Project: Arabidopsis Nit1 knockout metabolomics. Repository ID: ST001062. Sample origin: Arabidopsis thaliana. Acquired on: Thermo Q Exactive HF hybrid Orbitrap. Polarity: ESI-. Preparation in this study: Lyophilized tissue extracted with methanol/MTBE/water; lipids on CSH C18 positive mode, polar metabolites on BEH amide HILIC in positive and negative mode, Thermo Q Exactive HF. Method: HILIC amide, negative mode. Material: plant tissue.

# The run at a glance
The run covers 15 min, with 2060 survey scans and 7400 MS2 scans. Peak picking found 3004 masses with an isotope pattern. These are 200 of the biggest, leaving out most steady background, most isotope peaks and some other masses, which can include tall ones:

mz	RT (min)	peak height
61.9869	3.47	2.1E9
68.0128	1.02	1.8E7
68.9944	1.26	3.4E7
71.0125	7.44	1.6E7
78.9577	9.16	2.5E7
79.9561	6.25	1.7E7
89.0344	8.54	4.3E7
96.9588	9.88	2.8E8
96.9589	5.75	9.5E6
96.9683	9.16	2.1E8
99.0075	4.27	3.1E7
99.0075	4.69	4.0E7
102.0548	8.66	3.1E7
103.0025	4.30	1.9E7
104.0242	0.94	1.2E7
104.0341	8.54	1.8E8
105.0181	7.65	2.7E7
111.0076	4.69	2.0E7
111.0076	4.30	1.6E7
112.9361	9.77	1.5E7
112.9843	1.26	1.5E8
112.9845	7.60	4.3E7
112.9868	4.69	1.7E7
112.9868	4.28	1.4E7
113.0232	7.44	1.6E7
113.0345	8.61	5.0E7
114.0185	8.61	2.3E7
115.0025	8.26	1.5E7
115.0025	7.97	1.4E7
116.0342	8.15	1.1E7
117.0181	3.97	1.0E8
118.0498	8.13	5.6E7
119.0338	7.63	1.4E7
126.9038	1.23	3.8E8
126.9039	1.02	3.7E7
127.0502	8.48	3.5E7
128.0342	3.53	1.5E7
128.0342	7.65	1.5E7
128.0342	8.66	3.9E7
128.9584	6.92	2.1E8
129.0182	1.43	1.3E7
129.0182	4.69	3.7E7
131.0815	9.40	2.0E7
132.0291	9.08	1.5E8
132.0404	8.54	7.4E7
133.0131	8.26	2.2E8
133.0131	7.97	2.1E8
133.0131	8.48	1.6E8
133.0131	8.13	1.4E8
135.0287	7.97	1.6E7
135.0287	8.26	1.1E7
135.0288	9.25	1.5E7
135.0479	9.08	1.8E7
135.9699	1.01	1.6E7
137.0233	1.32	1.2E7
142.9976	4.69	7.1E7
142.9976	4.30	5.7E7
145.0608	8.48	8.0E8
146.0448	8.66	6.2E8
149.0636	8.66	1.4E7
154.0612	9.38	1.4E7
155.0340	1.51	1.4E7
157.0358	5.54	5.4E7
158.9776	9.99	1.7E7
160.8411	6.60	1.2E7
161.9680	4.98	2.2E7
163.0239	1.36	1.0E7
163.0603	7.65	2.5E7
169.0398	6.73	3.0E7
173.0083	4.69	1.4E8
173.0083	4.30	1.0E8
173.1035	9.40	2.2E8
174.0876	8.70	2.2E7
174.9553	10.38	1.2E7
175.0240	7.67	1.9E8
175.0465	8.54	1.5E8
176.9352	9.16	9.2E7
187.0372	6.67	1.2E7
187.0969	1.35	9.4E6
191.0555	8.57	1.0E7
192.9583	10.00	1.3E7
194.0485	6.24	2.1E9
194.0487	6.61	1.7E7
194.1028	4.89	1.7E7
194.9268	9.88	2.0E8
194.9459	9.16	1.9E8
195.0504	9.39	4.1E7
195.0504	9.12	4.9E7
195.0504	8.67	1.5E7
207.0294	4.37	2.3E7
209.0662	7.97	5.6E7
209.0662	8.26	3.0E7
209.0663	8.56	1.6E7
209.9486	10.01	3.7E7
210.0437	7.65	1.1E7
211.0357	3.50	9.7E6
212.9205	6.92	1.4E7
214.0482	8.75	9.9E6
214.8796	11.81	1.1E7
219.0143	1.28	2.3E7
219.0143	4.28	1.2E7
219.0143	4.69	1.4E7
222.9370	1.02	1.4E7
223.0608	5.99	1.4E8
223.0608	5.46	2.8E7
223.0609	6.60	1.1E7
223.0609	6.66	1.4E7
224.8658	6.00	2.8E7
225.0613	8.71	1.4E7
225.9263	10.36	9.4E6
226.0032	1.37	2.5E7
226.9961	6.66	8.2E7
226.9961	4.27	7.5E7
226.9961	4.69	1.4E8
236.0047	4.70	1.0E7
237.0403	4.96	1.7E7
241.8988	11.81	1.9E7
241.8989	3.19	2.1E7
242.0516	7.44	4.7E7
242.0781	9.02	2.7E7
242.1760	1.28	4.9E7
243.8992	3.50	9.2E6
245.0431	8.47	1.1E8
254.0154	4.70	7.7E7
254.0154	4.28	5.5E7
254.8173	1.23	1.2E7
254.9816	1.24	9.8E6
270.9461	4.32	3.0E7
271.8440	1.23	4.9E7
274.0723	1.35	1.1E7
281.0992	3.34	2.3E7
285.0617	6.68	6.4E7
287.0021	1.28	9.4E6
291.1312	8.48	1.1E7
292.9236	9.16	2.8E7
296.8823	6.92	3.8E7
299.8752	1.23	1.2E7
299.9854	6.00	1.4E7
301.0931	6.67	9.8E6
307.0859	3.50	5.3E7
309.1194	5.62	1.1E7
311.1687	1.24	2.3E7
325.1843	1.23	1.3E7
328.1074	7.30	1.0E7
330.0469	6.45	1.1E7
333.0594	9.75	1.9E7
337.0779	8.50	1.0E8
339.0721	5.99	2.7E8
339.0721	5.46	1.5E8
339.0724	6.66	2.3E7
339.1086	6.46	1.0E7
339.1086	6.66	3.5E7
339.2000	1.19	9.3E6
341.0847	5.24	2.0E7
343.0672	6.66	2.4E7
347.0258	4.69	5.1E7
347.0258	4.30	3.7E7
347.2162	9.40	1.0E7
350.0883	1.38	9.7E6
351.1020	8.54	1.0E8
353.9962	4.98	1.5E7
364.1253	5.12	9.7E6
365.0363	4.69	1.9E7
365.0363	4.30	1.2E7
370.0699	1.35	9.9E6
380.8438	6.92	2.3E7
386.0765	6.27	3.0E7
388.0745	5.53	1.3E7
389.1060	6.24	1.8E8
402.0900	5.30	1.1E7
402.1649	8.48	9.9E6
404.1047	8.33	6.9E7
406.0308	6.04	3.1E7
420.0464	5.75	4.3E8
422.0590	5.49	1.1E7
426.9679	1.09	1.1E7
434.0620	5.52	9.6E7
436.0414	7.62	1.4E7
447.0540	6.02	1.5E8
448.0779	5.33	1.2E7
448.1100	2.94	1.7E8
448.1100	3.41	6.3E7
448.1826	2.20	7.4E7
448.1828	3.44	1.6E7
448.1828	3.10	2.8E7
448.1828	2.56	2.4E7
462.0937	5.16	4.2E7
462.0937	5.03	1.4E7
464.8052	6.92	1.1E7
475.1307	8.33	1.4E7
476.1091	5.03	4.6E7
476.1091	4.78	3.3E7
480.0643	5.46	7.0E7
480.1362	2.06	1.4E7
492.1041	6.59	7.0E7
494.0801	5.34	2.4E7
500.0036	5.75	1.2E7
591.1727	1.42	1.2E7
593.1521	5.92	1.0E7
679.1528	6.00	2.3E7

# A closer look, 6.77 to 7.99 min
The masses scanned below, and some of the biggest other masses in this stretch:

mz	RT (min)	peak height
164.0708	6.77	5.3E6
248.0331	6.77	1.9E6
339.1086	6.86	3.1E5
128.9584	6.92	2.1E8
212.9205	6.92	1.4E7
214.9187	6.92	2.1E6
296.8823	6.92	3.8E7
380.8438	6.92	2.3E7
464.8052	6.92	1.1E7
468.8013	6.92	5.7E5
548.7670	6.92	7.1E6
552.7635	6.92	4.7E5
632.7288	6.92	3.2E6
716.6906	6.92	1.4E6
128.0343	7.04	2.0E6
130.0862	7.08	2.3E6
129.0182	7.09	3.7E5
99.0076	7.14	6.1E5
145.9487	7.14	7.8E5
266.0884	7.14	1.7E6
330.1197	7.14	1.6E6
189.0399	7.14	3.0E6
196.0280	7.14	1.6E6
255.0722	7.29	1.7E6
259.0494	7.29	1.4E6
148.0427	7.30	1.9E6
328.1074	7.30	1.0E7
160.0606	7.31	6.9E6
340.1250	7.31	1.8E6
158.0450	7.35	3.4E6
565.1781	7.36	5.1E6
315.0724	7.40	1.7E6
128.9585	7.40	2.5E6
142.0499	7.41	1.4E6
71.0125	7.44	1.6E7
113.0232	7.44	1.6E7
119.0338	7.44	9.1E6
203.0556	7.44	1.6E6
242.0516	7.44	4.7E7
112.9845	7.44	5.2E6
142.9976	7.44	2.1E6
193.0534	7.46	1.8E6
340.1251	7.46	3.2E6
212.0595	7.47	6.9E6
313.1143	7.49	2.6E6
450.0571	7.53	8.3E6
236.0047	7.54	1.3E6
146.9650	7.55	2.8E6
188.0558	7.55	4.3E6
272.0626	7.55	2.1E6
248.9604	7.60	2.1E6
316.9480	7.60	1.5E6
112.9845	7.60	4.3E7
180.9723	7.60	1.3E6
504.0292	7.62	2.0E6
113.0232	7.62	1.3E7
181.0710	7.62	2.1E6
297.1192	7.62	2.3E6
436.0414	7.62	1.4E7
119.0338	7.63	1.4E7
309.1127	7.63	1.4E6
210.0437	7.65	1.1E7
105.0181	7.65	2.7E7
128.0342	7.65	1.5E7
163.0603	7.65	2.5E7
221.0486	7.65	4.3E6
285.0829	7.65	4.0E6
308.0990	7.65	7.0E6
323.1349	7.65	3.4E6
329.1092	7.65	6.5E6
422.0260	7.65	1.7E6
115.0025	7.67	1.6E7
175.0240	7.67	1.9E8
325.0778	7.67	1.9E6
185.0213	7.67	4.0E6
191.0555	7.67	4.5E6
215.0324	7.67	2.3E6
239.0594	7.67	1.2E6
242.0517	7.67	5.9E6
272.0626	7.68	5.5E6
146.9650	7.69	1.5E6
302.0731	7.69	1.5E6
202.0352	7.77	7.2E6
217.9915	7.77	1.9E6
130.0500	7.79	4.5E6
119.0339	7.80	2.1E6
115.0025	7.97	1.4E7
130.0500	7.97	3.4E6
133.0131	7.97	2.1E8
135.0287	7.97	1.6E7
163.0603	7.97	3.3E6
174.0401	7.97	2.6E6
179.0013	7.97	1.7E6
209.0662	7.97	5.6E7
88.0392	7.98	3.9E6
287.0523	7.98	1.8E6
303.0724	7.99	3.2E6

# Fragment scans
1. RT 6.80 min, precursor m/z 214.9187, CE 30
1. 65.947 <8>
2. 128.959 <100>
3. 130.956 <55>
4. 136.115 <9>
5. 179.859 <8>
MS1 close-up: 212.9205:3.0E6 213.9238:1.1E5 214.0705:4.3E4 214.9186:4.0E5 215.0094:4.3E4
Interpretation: Likely inorganic or metal-containing ion.

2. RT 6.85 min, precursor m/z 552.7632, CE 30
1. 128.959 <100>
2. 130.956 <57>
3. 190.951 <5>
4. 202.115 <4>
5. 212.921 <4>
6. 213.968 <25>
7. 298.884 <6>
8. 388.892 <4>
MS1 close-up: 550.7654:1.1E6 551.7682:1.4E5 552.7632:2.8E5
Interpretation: Likely inorganic or metal-containing ion.

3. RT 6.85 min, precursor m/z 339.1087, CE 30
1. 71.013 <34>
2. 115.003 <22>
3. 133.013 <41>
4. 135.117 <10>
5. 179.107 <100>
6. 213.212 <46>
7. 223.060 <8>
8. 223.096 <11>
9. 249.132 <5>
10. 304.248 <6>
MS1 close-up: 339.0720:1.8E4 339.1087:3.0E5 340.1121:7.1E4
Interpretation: Ion C16H19O8-, likely [M-H]- of C16H20O8; structure open.
Peaks: 223.096 C12H15O4-; 223.060 C11H11O5-; 179.107 C11H15O2-; 135.117 C10H15-; 133.013 C4H5O5-; 115.003 C4H3O4-; 71.013 C3H3O2-

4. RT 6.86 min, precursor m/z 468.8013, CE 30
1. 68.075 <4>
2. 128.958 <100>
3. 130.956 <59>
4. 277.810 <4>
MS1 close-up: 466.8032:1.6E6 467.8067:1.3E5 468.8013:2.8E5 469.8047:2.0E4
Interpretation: Likely inorganic or metal-containing ion.

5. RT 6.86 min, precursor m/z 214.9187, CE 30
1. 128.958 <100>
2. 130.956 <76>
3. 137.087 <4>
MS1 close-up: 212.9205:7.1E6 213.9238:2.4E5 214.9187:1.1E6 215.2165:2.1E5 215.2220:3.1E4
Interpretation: Likely inorganic or metal-containing ion.

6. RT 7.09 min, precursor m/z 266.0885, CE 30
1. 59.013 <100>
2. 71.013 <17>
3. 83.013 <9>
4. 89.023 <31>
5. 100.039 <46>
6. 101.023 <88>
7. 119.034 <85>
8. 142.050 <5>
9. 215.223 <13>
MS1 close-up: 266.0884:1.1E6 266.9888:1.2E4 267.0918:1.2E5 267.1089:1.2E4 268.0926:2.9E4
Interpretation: Level 2: N-acetylglucosamine | C8H15NO6 | [M+HCOO]- | CC(O)=NC1C(O)OC(CO)C(O)C1O Could also be N-Acetyl-D-Mannosamine (CC(=O)NC(C=O)C(O)C(O)C(O)CO). Compound class: Organic oxygen compounds > Organooxygen compounds.
Peaks: 142.050 C6H8NO3-; 119.034 C4H7O4-; 101.023 C4H5O3-; 100.039 C4H6NO2-; 89.023 C3H5O3-; 83.013 C4H3O2-; 71.013 C3H3O2-; 59.013 C2H3O2-

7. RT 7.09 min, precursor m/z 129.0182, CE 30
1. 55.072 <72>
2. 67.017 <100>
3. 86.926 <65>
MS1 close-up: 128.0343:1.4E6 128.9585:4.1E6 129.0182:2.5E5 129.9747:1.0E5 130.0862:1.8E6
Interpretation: Composition C5H5O4-; not identified further. This scan alone may not settle the call. The spectrum may be mixed.

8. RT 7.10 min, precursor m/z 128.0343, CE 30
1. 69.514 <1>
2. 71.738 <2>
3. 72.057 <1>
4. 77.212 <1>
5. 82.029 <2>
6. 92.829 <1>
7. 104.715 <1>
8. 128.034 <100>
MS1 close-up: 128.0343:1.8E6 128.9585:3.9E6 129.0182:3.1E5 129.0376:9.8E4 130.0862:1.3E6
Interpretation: Best ion formula, uncertain: C5H6NO3-. This scan alone may not settle the call.

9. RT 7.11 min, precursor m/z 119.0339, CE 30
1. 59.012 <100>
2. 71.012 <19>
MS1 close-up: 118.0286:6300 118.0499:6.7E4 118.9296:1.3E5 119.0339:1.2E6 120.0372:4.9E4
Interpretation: Composition C4H7O4-; not identified further.
Peaks: 71.012 C3H3O2- (CH4O2 lost); 59.012 C2H3O2- (C2H4O2 lost)

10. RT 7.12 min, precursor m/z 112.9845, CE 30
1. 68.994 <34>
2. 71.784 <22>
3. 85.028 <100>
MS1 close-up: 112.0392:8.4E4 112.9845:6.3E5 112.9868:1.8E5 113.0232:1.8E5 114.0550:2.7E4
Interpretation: Composition C2F3O2-; not identified further. This scan alone may not settle the call. Much of the strong signal is not assigned to this ion.

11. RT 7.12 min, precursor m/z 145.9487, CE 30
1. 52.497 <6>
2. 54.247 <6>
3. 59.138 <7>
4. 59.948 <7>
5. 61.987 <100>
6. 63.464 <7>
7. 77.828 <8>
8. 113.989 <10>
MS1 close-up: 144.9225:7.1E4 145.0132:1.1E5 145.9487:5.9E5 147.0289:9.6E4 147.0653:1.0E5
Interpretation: Likely inorganic or metal-containing ion. This scan alone may not settle the call.

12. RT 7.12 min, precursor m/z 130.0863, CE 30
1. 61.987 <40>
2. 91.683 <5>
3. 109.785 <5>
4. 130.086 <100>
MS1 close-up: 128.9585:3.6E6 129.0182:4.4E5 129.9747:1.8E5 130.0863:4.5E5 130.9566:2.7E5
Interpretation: Composition C6H12NO2-; not identified further. This scan alone may not settle the call.

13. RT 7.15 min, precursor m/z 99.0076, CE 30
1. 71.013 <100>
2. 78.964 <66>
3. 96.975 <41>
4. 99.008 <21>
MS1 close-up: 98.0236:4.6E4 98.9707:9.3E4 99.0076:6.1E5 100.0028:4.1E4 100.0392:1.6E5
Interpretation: Composition C4H3O3-; not identified further.

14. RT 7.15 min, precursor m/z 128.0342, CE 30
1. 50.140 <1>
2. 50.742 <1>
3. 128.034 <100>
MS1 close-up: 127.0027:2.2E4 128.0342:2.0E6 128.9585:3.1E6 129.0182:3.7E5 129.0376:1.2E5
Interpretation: Composition C5H6NO3-; not identified further. This scan alone may not settle the call.

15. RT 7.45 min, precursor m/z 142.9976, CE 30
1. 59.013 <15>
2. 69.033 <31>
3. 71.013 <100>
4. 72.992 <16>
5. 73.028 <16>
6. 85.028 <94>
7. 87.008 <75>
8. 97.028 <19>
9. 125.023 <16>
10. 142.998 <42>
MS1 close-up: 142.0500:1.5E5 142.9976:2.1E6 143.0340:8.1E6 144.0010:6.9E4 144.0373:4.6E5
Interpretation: Composition C5H3O5-; not identified further. This scan alone may not settle the call. The spectrum may be mixed.
Peaks: 142.998 precursor; 87.008 C3H3O3- (C2O2 lost); 72.992 C2HO3- (C3H2O2 lost); 71.013 C3H3O2- (C2O3 lost); 59.013 C2H3O2- (C3O3 lost)

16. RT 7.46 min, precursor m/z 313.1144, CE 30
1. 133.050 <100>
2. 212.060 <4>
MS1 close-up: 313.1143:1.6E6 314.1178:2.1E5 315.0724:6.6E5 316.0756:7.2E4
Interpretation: Best ion formula, uncertain: C11H21O10-.
Peaks: 133.050 C5H9O4-

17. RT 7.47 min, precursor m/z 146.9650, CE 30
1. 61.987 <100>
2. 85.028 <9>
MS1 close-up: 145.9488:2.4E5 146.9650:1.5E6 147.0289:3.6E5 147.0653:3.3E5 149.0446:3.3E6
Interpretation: Likely inorganic or metal-containing ion. This scan alone may not settle the call.

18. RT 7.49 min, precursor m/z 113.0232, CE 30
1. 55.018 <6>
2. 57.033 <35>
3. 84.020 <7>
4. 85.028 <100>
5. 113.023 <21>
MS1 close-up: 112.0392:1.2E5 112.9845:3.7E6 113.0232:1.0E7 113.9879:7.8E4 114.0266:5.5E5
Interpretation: Ion C5H5O3-, likely [M-H]- of C5H6O3; structure open.
Peaks: 113.023 precursor; 85.028 C4H5O2- (CO lost); 57.033 C3H5O- (C2O2 lost); 55.018 C3H3O- (C2H2O2 lost)
Candidates for C5H6O3 [M-H]-, with the chance of each: CC1=C(O)C(=O)CO1, p=0.39; 2-methyloxolane-3,4-dione, CC1OCC(=O)C1=O, p=0.06; 3-hydroxy-2H-pyran-5-one, O=C1C=C(O)COC1, p=0.04; something else, p=0.51

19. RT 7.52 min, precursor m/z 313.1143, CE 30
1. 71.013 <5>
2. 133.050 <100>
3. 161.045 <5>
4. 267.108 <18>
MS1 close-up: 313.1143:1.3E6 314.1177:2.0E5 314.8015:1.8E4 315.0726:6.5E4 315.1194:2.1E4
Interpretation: Best ion formula, uncertain: C11H21O10-.
Peaks: 267.108 C10H19O8- (CH2O2 lost); 161.045 C6H9O5-; 133.050 C5H9O4-; 71.013 C3H3O2-

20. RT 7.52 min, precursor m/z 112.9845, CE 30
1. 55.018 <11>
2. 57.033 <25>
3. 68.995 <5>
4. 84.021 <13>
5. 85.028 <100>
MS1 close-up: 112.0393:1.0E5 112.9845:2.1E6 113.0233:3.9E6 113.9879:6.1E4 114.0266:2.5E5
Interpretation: Composition C2F3O2-; not identified further. Much of the strong signal is not assigned to this ion. The spectrum may be mixed.

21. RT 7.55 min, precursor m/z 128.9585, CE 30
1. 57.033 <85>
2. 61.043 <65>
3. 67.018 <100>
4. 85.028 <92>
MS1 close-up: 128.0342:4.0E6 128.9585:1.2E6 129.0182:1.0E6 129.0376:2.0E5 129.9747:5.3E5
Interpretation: Best ion formula, uncertain: C3HN2S2-. Much of the strong signal is not assigned to this ion. The spectrum may be mixed.

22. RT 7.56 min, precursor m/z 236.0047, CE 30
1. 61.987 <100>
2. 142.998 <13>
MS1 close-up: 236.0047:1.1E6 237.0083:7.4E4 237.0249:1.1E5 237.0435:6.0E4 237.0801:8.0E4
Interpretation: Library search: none. Formula candidates: C6H6NO9-, score 0.53; C7H10NO4S2-, score 0.46. By mass alone: 142.998 C5H3O5-.

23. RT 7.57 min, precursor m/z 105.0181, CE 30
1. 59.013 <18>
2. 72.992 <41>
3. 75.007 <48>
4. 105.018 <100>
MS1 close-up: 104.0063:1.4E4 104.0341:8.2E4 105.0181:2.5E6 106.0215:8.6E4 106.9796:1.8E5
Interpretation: Best ion formula, uncertain: C3H5O4-.
Peaks: 105.018 precursor; 75.007 C2H3O3- (CH2O lost); 72.992 C2HO3- (CH4O lost); 59.013 C2H3O2- (CH2O2 lost)

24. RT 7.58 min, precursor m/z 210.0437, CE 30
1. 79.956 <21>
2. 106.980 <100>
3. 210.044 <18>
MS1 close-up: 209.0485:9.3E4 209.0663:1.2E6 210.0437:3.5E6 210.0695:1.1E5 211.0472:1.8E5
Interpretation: Ion C6H12NO5S-, likely [M-H]- of C6H13NO5S; structure open. Likely class: Organic sulfonic acids and derivatives.
Peaks: 210.044 precursor; 106.980 C2H3O3S-
Candidates for C6H13NO5S [M-H]-, with the chance of each: O=S(=O)(O)CC[N+]1([O-])CCOCC1 (in silico), p=0.12; CCON(CCS(=O)(=O)O)C(C)=O (in silico), p=0.03; something else, p=0.85

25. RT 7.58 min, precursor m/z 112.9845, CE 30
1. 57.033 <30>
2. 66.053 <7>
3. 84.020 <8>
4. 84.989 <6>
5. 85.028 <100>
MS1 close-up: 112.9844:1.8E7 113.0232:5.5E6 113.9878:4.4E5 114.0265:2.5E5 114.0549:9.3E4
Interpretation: Composition C2F3O2-; not identified further. Much of the strong signal is not assigned to this ion.

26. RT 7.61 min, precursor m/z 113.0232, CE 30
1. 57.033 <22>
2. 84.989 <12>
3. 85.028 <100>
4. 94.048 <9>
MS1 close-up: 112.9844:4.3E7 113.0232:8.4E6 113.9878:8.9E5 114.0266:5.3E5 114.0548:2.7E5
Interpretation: Ion C5H5O3-, likely [M-H]- of C5H6O3; structure open. The spectrum may be mixed.
Peaks: 85.028 C4H5O2- (CO lost); 57.033 C3H5O- (C2O2 lost)
Candidates for C5H6O3 [M-H]-, with the chance of each: CC1=C(O)C(=O)CO1, p=0.14; something else, p=0.86

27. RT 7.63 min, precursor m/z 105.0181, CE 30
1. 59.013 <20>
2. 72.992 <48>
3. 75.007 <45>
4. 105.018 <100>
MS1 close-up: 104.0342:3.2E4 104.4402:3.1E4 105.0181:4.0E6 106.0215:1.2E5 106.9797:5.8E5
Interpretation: Best ion formula, uncertain: C3H5O4-.
Peaks: 105.018 precursor; 75.007 C2H3O3- (CH2O lost); 72.992 C2HO3- (CH4O lost); 59.013 C2H3O2- (CH2O2 lost)

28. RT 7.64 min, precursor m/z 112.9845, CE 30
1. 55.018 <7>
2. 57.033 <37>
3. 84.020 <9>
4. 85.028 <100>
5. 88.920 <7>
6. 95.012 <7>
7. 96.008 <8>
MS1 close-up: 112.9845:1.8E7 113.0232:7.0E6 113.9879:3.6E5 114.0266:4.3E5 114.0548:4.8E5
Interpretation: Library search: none. No formula scored well.

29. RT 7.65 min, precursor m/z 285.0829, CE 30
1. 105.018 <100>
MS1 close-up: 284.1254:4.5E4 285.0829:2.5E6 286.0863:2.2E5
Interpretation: Tentatively O=C(OC(O)C(O)C(O)C(O)C(O)CO)C(O)CO or a related isomer (C9H18O10, [M-H]-).
Peaks: 105.018 C3H5O4-
Candidates, with the chance of each: O=C(OC(O)C(O)C(O)C(O)C(O)CO)C(O)CO as [M-H]-, p=0.39; O=C(OCC(O)C(O)C(O)CO)C(O)CO as [M+HCOO]- (in silico), p=0.06; 3-(1,2,3,4,5,6-hexahydroxyhexoxy)-2-hydroxypropanoic acid, O=C(O)C(O)COC(O)C(O)C(O)C(O)C(O)CO as [M-H]-, p=0.05; something else, p=0.50

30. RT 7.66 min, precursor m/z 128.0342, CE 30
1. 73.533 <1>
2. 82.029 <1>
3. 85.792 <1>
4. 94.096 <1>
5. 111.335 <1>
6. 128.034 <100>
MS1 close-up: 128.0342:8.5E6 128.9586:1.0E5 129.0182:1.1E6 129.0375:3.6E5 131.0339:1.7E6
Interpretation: Composition C5H6NO3-; not identified further. This scan alone may not settle the call.

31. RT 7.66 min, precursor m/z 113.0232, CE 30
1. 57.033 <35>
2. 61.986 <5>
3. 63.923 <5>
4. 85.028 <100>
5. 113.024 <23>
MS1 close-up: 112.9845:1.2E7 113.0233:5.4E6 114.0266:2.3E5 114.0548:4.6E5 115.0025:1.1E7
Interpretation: Ion C5H5O3-, likely [M-H]- of C5H6O3; structure open. The spectrum may be mixed.
Peaks: 113.024 precursor; 85.028 C4H5O2- (CO lost); 57.033 C3H5O- (C2O2 lost)
Candidates for C5H6O3 [M-H]-, with the chance of each: CC1=C(O)C(=O)CO1, p=0.33; 3,4-dioxopentanal, CC(=O)C(=O)CC=O, p=0.06; something else, p=0.61

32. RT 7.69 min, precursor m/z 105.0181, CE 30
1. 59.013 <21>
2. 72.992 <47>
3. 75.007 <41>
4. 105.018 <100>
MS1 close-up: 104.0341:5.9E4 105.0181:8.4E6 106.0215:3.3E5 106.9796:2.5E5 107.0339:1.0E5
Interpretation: Best ion formula, uncertain: C3H5O4-.
Peaks: 105.018 precursor; 75.007 C2H3O3- (CH2O lost); 72.992 C2HO3- (CH4O lost); 59.013 C2H3O2- (CH2O2 lost)

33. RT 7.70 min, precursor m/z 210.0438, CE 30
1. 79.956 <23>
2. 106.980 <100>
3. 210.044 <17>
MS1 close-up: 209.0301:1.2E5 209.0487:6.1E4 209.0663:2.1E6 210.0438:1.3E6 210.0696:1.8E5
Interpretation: Ion C6H12NO5S-, likely [M-H]- of C6H13NO5S; structure open.
Peaks: 210.044 precursor; 106.980 C2H3O3S-
Candidates for C6H13NO5S [M-H]-, with the chance of each: O=S(=O)(O)CC[N+]1([O-])CCOCC1 (in silico), p=0.09; 2-hydroxy-N-methyl-N-(2-sulfoethyl)prop-2-en-1-amine oxide, C=C(O)C[N+](C)([O-])CCS(=O)(=O)O, p=0.05; COC(C)C(=O)NCCS(=O)(=O)O (in silico), p=0.04; something else, p=0.82

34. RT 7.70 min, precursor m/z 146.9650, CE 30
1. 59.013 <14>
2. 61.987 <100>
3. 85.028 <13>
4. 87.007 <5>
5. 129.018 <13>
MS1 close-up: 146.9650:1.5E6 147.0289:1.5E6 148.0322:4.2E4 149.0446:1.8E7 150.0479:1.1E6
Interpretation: Likely inorganic or metal-containing ion. This scan alone may not settle the call.

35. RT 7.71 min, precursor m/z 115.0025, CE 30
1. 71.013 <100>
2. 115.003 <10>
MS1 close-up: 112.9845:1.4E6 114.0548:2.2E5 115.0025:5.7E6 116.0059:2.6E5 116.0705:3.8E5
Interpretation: Ion C4H3O4-, likely [M-H]- of C4H4O4; structure open. This scan alone may not settle the call.
Peaks: 115.003 precursor; 71.013 C3H3O2- (CO2 lost)
Candidates for C4H4O4 [M-H]-, with the chance of each: Fumaric acid, O=C(O)C=CC(=O)O, p=0.33; 2-oxooxetane-3-carboxylic acid, O=C(O)C1COC1=O, p=0.05; 3-hydroxy-4-oxobut-2-enoic acid, O=CC(O)=CC(=O)O, p=0.03; something else, p=0.59

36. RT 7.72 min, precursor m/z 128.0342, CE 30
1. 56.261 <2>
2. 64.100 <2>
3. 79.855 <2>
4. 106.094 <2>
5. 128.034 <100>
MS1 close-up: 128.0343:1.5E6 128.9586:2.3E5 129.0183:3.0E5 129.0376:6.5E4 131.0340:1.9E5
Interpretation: Best ion formula, uncertain: C5H6NO3-. This scan alone may not settle the call.

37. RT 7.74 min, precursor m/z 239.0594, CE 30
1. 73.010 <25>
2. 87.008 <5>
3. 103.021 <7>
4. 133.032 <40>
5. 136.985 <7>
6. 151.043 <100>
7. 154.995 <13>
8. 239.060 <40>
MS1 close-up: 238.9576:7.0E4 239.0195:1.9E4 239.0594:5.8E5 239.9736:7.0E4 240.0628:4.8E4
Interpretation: Best ion formula, uncertain: C8H15O6S-.
Peaks: 239.060 precursor; 151.043 C5H11O3S- (C3H4O3 lost); 133.032 C5H9O2S-; 103.021 C4H7OS-; 87.008 C3H3O3-; 73.010 C3H5S-

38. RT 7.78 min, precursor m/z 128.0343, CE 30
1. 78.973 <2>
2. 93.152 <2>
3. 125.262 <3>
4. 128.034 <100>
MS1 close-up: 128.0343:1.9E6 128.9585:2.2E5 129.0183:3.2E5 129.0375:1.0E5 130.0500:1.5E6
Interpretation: Composition C5H6NO3-; not identified further. This scan alone may not settle the call.

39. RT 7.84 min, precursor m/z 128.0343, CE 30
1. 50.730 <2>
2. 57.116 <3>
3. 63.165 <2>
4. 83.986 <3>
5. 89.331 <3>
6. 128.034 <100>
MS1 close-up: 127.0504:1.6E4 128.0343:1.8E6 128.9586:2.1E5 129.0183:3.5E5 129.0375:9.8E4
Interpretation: Composition C5H6NO3-; not identified further. This scan alone may not settle the call.

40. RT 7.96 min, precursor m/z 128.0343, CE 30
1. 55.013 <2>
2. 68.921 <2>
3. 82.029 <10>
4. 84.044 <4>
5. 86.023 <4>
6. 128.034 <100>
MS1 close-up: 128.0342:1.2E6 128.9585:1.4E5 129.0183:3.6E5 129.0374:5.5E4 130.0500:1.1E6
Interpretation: Composition C5H6NO3-; not identified further.
Peaks: 128.034 precursor; 86.023 C3H4NO2- (C2H2O lost); 84.044 C4H6NO- (CO2 lost); 82.029 C4H4NO- (CH2O2 lost)

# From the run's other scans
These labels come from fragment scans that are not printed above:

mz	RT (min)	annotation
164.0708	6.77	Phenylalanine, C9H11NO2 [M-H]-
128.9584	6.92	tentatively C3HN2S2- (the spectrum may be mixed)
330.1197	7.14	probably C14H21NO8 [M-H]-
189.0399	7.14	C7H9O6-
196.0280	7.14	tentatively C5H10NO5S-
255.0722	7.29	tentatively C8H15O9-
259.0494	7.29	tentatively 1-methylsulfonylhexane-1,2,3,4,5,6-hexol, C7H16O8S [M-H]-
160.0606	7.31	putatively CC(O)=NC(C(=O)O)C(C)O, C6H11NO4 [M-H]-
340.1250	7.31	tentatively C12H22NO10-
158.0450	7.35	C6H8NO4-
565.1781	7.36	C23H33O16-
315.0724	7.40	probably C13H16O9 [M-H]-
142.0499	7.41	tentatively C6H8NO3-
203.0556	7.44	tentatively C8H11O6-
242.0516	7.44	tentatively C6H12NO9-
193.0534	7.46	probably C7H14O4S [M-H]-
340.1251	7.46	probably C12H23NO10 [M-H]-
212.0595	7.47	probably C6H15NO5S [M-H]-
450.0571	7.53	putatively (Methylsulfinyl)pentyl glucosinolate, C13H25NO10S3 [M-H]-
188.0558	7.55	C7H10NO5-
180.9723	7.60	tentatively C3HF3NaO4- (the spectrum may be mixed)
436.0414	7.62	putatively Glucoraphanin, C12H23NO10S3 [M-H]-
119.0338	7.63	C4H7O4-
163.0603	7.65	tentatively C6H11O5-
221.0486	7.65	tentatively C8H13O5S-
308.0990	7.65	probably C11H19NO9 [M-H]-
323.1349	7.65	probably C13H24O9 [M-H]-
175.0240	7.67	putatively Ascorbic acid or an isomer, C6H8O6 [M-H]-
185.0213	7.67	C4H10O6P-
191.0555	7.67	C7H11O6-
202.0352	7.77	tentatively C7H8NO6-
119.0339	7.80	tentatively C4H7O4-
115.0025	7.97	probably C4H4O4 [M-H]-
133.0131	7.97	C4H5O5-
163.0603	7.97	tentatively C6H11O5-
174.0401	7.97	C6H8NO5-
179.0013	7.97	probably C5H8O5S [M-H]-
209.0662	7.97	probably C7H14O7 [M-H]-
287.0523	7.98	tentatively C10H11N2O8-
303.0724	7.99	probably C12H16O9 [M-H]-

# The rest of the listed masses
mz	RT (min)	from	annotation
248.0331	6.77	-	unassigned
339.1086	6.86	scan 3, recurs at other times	probably C16H20O8 [M-H]- (perhaps background, or a peak's tail)
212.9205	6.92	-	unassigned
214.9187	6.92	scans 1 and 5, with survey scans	probably an isotope peak of 212.9205
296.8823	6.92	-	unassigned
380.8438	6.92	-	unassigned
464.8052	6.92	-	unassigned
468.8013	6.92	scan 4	probably an inorganic or metal-containing ion
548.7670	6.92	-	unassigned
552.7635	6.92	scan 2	probably an inorganic or metal-containing ion
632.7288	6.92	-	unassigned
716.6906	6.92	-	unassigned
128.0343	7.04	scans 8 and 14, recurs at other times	tentatively C5H6NO3- (perhaps background, or a peak's tail)
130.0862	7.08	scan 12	probably C6H12NO2-
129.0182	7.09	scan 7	probably C5H5O4- (the spectrum may be mixed)
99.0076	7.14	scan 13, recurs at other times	probably C4H3O3- (perhaps background, or a peak's tail)
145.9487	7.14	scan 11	probably an inorganic or metal-containing ion
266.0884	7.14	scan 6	putatively N-acetylglucosamine or an isomer, C8H15NO6 [M+HCOO]-
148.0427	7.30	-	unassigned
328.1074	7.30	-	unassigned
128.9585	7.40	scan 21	tentatively C3HN2S2- (the spectrum may be mixed)
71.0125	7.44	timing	probably an in-source fragment of the molecule that gives 119.0338 (C4H7O4-)
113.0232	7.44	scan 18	probably C5H6O3 [M-H]-
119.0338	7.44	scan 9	C4H7O4-
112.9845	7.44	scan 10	probably C2F3O2- (the spectrum may be mixed)
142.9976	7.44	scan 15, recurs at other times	probably C5H3O5- (the spectrum may be mixed) (perhaps background, or a peak's tail)
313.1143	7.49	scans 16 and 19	tentatively C11H21O10-
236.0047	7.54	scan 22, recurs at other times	unassigned (perhaps background, or a peak's tail)
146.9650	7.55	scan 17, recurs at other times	probably an inorganic or metal-containing ion (perhaps background, or a peak's tail)
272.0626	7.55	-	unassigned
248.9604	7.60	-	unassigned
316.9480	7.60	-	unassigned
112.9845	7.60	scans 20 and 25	probably C2F3O2- (the spectrum may be mixed)
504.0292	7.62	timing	probably [M-H+HCOONa]- of the molecule that gives 436.0414 (putatively Glucoraphanin)
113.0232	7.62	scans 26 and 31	probably C5H6O3 [M-H]- (the spectrum may be mixed)
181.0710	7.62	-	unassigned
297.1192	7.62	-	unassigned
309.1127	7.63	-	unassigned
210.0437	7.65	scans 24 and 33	probably C6H13NO5S [M-H]-
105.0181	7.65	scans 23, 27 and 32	tentatively C3H5O4-
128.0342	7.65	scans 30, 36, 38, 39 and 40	probably C5H6NO3-
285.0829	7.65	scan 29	tentatively O=C(OC(O)C(O)C(O)C(O)C(O)CO)C(O)CO or an isomer, C9H18O10 [M-H]-
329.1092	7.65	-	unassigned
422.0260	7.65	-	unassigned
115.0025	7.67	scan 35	probably C4H4O4 [M-H]-
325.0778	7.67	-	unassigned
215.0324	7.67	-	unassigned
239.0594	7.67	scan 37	tentatively C8H15O6S-
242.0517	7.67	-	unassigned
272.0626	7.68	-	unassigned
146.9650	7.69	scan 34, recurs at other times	probably an inorganic or metal-containing ion (perhaps background, or a peak's tail)
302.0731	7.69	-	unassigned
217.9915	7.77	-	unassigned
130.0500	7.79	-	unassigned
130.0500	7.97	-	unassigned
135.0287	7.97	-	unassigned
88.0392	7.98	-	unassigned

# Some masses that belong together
- At 7.62 min, 2 masses probably come from one molecule, putatively Glucoraphanin (C12H23NO10S3): 436.0414 [M-H]- and 504.0292 [M-H+HCOONa]-.